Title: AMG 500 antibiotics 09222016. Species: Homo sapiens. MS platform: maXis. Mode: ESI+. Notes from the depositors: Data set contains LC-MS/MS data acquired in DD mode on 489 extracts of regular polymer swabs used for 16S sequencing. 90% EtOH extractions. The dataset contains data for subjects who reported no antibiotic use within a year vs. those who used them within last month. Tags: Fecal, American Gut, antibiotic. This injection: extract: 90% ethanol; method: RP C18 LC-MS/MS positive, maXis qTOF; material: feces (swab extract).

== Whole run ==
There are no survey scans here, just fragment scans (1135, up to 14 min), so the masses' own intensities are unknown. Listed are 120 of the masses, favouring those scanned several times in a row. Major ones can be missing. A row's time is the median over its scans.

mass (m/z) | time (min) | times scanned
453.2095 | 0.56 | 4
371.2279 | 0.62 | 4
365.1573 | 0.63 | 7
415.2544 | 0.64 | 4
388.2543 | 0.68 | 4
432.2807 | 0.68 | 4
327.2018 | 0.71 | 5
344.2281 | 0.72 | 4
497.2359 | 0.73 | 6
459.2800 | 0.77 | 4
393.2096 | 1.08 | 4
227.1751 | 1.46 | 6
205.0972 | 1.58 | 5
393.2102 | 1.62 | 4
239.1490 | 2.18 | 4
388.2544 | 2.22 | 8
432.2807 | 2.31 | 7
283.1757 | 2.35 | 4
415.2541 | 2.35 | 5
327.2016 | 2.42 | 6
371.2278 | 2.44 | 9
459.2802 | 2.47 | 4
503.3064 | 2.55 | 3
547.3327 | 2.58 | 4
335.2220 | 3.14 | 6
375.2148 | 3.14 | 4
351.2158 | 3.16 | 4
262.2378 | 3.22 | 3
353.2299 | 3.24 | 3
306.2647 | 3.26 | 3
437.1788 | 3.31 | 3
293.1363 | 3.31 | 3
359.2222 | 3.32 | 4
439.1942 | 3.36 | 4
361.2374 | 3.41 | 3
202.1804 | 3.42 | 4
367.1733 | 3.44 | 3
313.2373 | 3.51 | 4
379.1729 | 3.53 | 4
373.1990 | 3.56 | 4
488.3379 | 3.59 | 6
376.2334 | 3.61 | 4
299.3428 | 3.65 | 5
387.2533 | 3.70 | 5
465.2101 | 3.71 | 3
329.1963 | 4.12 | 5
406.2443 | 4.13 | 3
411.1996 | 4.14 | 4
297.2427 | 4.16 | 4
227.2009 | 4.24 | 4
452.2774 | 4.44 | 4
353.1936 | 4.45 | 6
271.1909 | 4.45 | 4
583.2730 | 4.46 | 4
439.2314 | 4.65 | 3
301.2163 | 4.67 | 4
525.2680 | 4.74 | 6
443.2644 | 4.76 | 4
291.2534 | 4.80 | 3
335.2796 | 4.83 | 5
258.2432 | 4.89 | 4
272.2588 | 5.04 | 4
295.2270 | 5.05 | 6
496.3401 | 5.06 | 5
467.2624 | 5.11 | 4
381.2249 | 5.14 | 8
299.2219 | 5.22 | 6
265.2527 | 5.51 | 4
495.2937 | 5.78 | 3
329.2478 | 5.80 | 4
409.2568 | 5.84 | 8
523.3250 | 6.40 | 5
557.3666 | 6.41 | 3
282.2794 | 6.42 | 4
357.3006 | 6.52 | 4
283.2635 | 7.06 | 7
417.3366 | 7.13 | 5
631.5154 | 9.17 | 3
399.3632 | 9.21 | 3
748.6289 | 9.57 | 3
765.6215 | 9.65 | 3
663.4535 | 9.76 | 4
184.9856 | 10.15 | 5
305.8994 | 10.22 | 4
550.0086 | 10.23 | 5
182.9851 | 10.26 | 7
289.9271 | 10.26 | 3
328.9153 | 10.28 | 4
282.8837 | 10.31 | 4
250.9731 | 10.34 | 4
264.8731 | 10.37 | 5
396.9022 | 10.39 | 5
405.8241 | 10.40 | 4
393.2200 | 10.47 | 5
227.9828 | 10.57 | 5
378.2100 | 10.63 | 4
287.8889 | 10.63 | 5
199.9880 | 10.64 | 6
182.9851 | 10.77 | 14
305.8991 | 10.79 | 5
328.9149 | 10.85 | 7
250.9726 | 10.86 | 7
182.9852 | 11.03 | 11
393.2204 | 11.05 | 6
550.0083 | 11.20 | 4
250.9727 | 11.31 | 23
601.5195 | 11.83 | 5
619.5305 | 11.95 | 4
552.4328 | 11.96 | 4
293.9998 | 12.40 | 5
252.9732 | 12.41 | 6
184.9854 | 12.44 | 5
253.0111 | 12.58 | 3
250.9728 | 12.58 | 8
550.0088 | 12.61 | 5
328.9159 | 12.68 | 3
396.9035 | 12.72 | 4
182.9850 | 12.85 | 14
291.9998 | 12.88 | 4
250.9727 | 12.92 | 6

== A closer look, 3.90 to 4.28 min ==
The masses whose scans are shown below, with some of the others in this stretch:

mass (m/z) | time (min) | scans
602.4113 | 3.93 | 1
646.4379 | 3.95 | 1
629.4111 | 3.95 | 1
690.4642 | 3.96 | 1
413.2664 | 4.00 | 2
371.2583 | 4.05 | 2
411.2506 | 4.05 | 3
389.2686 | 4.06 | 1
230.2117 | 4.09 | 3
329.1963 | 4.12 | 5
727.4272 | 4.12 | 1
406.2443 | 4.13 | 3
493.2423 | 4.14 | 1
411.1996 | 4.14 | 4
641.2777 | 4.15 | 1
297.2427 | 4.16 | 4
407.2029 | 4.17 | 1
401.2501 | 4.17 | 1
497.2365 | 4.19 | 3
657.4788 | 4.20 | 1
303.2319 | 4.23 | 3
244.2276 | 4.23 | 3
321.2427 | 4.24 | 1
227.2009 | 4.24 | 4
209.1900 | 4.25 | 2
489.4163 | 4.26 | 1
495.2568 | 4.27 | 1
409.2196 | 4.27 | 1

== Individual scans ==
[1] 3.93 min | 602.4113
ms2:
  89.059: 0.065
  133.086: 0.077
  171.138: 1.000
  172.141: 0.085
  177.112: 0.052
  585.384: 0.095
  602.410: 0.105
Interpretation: Tentatively CCCCCCCC(=O)OCCOCCOCCOCCOCCOCCOCCOCCOCCOCCO (C28H56O12, [M+NH4]+).
Assigned peaks: 602.410 C28H60NO12+ (precursor); 585.384 C28H57O12+ (loss of NH3); 177.112 C8H17O4+; 171.138 C10H19O2+; 133.086 C6H13O3+; 89.059 C4H9O2+
Possible structures for C28H56O12 [M+NH4]+ (probability): CCCCCCCC(=O)OCCOCCOCCOCCOCCOCCOCCOCCOCCOCCO, p=0.59; CCCCC(CC)C(=O)OCCOCCOCCOCCOCCOCCOCCOCCOCCOCCO, p=0.19; none of these, p=0.22

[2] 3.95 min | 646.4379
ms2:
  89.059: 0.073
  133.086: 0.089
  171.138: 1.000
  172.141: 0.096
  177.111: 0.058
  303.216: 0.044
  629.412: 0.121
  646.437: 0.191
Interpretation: [M+NH4]+ of C30H60O13, probably CCCCCCCC(=O)OCCOCCOCCOCCOCCOCCOCCOCCOCCOCCOCCO. Class: Fatty Acyls.
Assigned peaks: 646.437 C30H64NO13+ (precursor); 303.216 C16H31O5+ from *CCOCCOCCOCCOC(=O)CCCCCCC; 177.111 C8H17O4+ from *CCOCCOCCOCCO; 171.138 C10H19O2+ from *CCOC(=O)CCCCCCC; 133.086 C6H13O3+ from *CCOCCOCCO; 89.059 C4H9O2+ from *CCOCCO
Possible structures for C30H60O13 [M+NH4]+ (probability): CCCCCCCC(=O)OCCOCCOCCOCCOCCOCCOCCOCCOCCOCCOCCO, p=0.73; CCCCC(CC)C(=O)OCCOCCOCCOCCOCCOCCOCCOCCOCCOCCOCCO, p=0.07; none of these, p=0.20

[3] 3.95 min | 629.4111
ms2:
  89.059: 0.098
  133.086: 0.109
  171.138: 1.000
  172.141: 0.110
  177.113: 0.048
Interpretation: Elutes with scan 2, and together they fit one molecule, C30H60O13, as [M+NH4]+ there and [M+H]+ here. Tentatively CCCCCCCC(=O)OCCOCCOCCOCCOCCOCCOCCOCCOCCOCCOCCO (C30H60O13, [M+H]+). Class: Fatty Acyls.
Assigned peaks: 171.138 C10H19O2+; 133.086 C6H13O3+; 89.059 C4H9O2+
Possible structures for C30H60O13 [M+H]+ (probability): CCCCCCCC(=O)OCCOCCOCCOCCOCCOCCOCCOCCOCCOCCOCCO, p=0.68; CCCCC(CC)C(=O)OCCOCCOCCOCCOCCOCCOCCOCCOCCOCCOCCO, p=0.07; none of these, p=0.25

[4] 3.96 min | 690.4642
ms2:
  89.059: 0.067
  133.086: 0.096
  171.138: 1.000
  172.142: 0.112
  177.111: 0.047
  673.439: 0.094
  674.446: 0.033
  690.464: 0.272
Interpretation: [M+NH4]+ of C32H64O14, probably CCCCCCCC(=O)OCCOCCOCCOCCOCCOCCOCCOCCOCCOCCOCCOCCO. Class: Fatty Acyls.
Assigned peaks: 690.464 C32H68NO14+ (precursor); 177.111 C8H17O4+ from *CCOCCOCCOCCO; 171.138 C10H19O2+ from *CCOC(=O)CCCCCCC; 133.086 C6H13O3+ from *CCOCCOCCO; 89.059 C4H9O2+ from *CCOCCO
Possible structures for C32H64O14 [M+NH4]+ (probability): CCCCCCCC(=O)OCCOCCOCCOCCOCCOCCOCCOCCOCCOCCOCCOCCO, p=0.78; none of these, p=0.22

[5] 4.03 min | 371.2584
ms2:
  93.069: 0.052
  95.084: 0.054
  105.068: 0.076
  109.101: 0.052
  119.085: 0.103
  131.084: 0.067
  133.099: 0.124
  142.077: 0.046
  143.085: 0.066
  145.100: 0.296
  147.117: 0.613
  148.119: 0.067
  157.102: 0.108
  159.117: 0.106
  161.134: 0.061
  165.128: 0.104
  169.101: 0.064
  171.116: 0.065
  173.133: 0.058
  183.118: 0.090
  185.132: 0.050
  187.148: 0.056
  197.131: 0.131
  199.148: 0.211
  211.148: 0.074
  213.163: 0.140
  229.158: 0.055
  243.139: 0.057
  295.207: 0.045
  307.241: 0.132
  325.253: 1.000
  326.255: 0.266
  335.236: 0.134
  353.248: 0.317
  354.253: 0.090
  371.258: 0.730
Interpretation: Composition C24H35O3+; not identified further. Class: Steroids and steroid derivatives.
Assigned peaks: 371.258 C24H35O3+ (precursor); 335.236 C24H31O+ (loss of 2 H2O); 325.253 C23H33O+ (loss of CH2O2); 307.241 C23H31+ (loss of CH2O2 + H2O); 229.158 C16H21O+ (loss of C8H14O2); 213.163 C16H21+ (loss of C8H14O3); 211.148 C16H19+ (loss of C8H16O3); 199.148 C15H19+ (loss of C9H16O3); 197.131 C15H17+ (loss of C9H18O3); 187.148 C14H19+ (loss of C10H16O3); 185.132 C14H17+ (loss of C10H18O3); 173.133 C13H17+ (loss of C11H18O3); 171.116 C13H15+; 169.101 C13H13+; 159.117 C12H15+; 147.117 C11H15+; 145.100 C11H13+; 143.085 C11H11+; 131.084 C10H11+; 119.085 C9H11+; 109.101 C8H13+; 93.069 C7H9+
Possible structures for C24H34O3 [M+H]+ (probability): CC(CCC(=O)O)C1CCC2C3C=CC4C=CCCC4(C)C3CC(=O)C12C (in silico), p=0.10; 3-Oxo-5beta-chola-8(14),11-dien-24-oic Acid, CC(CCC(=O)O)C1CCC2=C3CCC4CC(=O)CCC4(C)C3C=CC21C, p=0.04; none of these, p=0.86

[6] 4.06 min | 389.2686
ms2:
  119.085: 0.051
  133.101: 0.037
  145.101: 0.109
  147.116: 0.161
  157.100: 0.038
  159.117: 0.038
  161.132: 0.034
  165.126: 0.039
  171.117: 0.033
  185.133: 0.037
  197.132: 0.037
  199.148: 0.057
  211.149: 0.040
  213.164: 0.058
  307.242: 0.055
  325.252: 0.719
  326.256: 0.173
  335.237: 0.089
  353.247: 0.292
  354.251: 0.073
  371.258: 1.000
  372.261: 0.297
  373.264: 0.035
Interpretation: [M+H]+ of C24H36O4; a weak lead is 3,12-Diketocholanic acid, CC(CCC(=O)O)C1CCC2C3CCC4CC(=O)CCC4(C)C3CC(=O)C12C or something close to it. Class: Steroids and steroid derivatives.
Assigned peaks: 371.258 C24H35O3+ (loss of H2O); 353.247 C24H33O2+ (loss of 2 H2O); 325.252 C23H33O+ (loss of CH2O2 + H2O); 213.164 C16H21+ (loss of C8H16O4); 199.148 C15H19+ (loss of C9H18O4); 147.116 C11H15+; 145.101 C11H13+; 119.085 C9H11+
Possible structures for C24H36O4 [M+H]+ (probability): 3,12-Diketocholanic acid, CC(CCC(=O)O)C1CCC2C3CCC4CC(=O)CCC4(C)C3CC(=O)C12C, p=0.32; 7,12-Dioxo-5beta-cholan-24-oic acid, CC(CCC(=O)O)C1CCC2C3C(=O)CC4CCCCC4(C)C3CC(=O)C12C, p=0.05; none of these, p=0.63

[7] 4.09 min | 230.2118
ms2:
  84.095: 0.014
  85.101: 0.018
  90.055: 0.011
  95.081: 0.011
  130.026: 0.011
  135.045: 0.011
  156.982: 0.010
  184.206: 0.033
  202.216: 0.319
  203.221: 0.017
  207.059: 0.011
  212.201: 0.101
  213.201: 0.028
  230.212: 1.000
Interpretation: Likely formula C13H27NO2 ([M+H]+, ion C13H28NO2+).
Assigned peaks: 230.212 C13H28NO2+ (precursor); 212.201 C13H26NO+ (loss of H2O); 202.216 C12H28NO+ (loss of CO); 184.206 C12H26N+ (loss of CH2O2); 85.101 C6H13+ (loss of C7H15NO2)

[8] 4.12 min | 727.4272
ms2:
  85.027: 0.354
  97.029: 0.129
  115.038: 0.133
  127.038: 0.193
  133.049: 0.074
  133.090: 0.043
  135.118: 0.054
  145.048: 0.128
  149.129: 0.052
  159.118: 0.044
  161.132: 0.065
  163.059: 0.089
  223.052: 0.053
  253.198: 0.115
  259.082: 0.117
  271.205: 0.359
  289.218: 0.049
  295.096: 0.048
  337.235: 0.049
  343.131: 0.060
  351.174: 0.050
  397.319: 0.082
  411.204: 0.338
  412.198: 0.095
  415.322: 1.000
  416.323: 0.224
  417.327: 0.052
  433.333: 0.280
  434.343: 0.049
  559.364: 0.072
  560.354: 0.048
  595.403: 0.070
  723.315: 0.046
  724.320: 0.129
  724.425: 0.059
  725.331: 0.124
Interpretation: Composition C38H63O13+; not identified further.

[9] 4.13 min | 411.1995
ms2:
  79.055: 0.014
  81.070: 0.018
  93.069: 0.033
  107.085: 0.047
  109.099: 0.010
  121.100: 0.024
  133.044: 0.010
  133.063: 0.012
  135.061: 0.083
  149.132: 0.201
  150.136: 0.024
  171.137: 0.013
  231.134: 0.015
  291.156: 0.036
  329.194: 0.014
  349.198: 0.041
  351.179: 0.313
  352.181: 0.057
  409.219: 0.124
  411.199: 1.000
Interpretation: Likely formula C19H32O8 ([M+Na]+, ion C19H32NaO8+). Class: Carboxylic acids and derivatives.
Assigned peaks: 411.199 C19H32NaO8+ (precursor); 351.179 C19H27O6+; 349.198 C18H30NaO5+ (loss of CH2O3); 329.194 C17H29O6+ (loss of C2H3NaO2); 291.156 C15H24NaO4+ (loss of C4H8O4); 171.137 C10H19O2+; 149.132 C11H17+; 107.085 C8H11+; 93.069 C7H9+; 81.070 C6H9+

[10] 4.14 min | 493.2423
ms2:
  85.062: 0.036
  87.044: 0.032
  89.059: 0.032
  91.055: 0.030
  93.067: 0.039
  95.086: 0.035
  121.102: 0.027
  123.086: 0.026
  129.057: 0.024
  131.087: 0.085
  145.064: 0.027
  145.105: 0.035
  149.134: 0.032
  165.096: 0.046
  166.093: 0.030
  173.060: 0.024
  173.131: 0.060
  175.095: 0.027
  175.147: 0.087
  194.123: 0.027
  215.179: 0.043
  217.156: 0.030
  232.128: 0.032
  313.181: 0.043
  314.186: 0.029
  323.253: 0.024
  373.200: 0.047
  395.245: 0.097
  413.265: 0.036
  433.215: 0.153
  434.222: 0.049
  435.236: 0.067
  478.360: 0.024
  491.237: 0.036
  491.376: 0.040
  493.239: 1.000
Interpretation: Small ions: 89.059 C4H9O2+, 87.044 C4H7O2+. Possible markers: 89.059 (polyethylene glycol unit).

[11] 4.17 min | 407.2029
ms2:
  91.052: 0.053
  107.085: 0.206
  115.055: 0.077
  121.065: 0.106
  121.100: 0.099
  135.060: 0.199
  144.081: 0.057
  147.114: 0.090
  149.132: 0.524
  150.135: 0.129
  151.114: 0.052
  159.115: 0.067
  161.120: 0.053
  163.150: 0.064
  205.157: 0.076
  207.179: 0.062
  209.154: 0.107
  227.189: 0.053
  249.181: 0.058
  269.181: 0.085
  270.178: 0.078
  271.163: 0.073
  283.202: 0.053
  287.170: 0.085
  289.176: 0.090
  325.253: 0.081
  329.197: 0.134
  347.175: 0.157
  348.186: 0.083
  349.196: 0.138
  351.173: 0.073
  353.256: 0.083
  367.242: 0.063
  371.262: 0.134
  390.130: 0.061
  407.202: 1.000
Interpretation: Small ions: 149.132 C11H17+, 144.081 C10H10N+, 121.100 C9H13+, 107.085 C8H11+.

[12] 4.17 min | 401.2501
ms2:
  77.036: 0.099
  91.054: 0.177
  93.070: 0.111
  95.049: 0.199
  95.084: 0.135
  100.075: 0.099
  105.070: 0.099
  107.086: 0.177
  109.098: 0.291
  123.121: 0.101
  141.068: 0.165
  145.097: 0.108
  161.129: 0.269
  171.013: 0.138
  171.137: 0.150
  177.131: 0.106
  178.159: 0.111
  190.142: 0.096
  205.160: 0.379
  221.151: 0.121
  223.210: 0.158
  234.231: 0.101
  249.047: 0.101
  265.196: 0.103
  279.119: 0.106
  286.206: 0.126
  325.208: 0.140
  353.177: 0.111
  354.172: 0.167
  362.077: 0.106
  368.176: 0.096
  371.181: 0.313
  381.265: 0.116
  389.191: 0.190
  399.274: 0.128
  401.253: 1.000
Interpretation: Small ions: 145.097 C6H13N2O2+, 100.075 C5H10NO+, 95.049 C6H7O+, 93.070 C7H9+, 91.054 C7H7+. Possible markers: 91.054 (benzyl or tropylium).

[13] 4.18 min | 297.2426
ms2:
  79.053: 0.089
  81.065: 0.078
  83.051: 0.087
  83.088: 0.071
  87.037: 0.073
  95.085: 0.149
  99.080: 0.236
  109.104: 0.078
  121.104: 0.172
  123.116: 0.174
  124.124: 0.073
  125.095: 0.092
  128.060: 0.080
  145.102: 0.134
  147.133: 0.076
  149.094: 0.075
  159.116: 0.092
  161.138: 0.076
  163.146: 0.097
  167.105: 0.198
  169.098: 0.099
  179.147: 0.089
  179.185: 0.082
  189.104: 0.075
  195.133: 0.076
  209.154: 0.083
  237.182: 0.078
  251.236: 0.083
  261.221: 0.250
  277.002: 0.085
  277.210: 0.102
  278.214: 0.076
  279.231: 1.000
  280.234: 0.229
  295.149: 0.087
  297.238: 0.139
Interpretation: Composition C18H33O3+; not identified further.
Assigned peaks: 297.238 C18H33O3+ (precursor); 279.231 C18H31O2+ (loss of H2O); 261.221 C18H29O+ (loss of 2 H2O); 251.236 C17H31O+ (loss of CH2O2); 209.154 C13H21O2+ (loss of C5H12O); 167.105 C10H15O2+ (loss of C8H18O); 159.116 C12H15+; 123.116 C9H15+ (loss of C9H18O3); 99.080 C6H11O+ (loss of C12H22O2); 95.085 C7H11+; 79.053 C6H7+

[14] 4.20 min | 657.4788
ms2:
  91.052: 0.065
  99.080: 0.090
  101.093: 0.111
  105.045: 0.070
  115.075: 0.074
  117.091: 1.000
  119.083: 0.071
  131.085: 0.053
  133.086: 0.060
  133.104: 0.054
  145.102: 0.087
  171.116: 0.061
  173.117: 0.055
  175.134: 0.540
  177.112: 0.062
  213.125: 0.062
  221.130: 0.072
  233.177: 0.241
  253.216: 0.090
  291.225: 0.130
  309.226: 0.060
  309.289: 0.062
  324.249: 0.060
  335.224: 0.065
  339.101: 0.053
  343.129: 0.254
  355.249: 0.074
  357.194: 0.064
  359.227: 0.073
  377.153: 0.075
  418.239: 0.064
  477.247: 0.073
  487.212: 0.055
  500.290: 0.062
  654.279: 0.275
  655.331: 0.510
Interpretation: [M+H]+ of C33H68O12, probably PPG (11), CC(O)COC(C)COC(C)COC(C)COC(C)COC(C)COC(C)COC(C)COC(C)COC(C)COC(C)CO.

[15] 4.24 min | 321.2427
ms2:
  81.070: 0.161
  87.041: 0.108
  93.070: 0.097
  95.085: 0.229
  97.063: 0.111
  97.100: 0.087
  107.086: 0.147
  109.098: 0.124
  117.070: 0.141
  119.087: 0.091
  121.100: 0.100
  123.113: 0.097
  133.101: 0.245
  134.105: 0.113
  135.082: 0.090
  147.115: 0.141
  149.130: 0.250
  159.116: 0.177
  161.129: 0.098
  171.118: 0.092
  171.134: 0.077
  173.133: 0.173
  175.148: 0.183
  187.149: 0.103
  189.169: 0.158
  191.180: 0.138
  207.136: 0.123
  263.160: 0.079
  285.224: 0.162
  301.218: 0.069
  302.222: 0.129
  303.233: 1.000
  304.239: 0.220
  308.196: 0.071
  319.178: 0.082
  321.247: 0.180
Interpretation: Composition C20H33O3+; not identified further.

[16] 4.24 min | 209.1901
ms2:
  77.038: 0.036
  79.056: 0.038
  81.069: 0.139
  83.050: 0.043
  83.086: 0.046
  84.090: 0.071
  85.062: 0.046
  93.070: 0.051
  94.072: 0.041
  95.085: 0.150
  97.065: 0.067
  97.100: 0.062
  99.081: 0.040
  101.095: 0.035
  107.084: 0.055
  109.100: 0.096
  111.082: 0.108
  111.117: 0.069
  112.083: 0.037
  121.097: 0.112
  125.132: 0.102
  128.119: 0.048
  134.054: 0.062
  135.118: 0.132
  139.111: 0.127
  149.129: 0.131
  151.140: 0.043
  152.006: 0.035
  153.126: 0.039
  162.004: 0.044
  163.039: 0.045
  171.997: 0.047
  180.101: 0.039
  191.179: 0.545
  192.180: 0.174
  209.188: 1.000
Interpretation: Mass differences fit H2O to 191.179. Small ions: 139.111 C9H15O+, 125.132 C9H17+, 111.117 C8H15+, 109.100 C8H13+, 97.100 C7H13+, 97.065 C6H9O+, 95.085 C7H11+, 81.069 C6H9+.

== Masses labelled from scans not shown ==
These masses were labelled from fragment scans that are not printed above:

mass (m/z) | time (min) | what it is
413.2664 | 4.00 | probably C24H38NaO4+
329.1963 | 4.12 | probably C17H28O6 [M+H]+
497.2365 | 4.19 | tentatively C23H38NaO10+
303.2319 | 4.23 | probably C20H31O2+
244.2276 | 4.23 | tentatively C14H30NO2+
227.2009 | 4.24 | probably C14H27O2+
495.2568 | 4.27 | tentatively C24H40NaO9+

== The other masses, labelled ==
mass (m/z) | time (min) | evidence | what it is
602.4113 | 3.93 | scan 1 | tentatively CCCCCCCC(=O)OCCOCCOCCOCCOCCOCCOCCOCCOCCOCCO, C28H56O12 [M+NH4]+, usually a lab contaminant
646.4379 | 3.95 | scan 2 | likely CCCCCCCC(=O)OCCOCCOCCOCCOCCOCCOCCOCCOCCOCCOCCO, C30H60O13 [M+NH4]+, usually a lab contaminant
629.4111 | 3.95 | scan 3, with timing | probably [M+H]+ of the molecule that gives 646.4379 (C30H60O13), usually a lab contaminant
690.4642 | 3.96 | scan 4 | likely CCCCCCCC(=O)OCCOCCOCCOCCOCCOCCOCCOCCOCCOCCOCCOCCO, C32H64O14 [M+NH4]+, usually a lab contaminant
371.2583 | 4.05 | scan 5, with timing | probably [M+H-H2O]+ of the molecule that gives 389.2686 (tentatively 3,12-Diketocholanic acid or an isomer)
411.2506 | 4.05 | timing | probably [M+Na]+ of the molecule that gives 389.2686 (tentatively 3,12-Diketocholanic acid or an isomer)
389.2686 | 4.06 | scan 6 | tentatively 3,12-Diketocholanic acid or an isomer, C24H36O4 [M+H]+
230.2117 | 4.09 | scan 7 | probably C13H27NO2 [M+H]+
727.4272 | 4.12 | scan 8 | probably C38H63O13+
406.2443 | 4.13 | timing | probably [M+NH4]+ of the molecule that gives 411.1996 (C19H32O8)
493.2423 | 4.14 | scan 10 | unlabelled
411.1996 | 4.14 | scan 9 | probably C19H32O8 [M+Na]+
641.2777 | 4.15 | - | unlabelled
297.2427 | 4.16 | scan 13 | C18H33O3+
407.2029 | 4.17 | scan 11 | unlabelled
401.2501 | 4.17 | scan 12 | unlabelled
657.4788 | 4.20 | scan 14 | likely PPG (11), C33H68O12 [M+H]+, usually a lab contaminant
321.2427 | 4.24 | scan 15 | probably C20H33O3+
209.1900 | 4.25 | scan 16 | unlabelled
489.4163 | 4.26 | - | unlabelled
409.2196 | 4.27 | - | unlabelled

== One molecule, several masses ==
- At 3.95 min, 2 masses probably come from one molecule, likely CCCCCCCC(=O)OCCOCCOCCOCCOCCOCCOCCOCCOCCOCCOCCO (C30H60O13), usually a lab contaminant: 646.4379 [M+NH4]+ and 629.4111 [M+H]+.
- At 4.06 min, 3 masses probably come from one molecule, tentatively 3,12-Diketocholanic acid or an isomer (C24H36O4): 389.2686 [M+H]+, 411.2506 [M+Na]+ and 371.2583 [M+H-H2O]+.
- At 4.14 min, 2 masses probably come from one molecule, C19H32O8: 411.1996 [M+Na]+ and 406.2443 [M+NH4]+.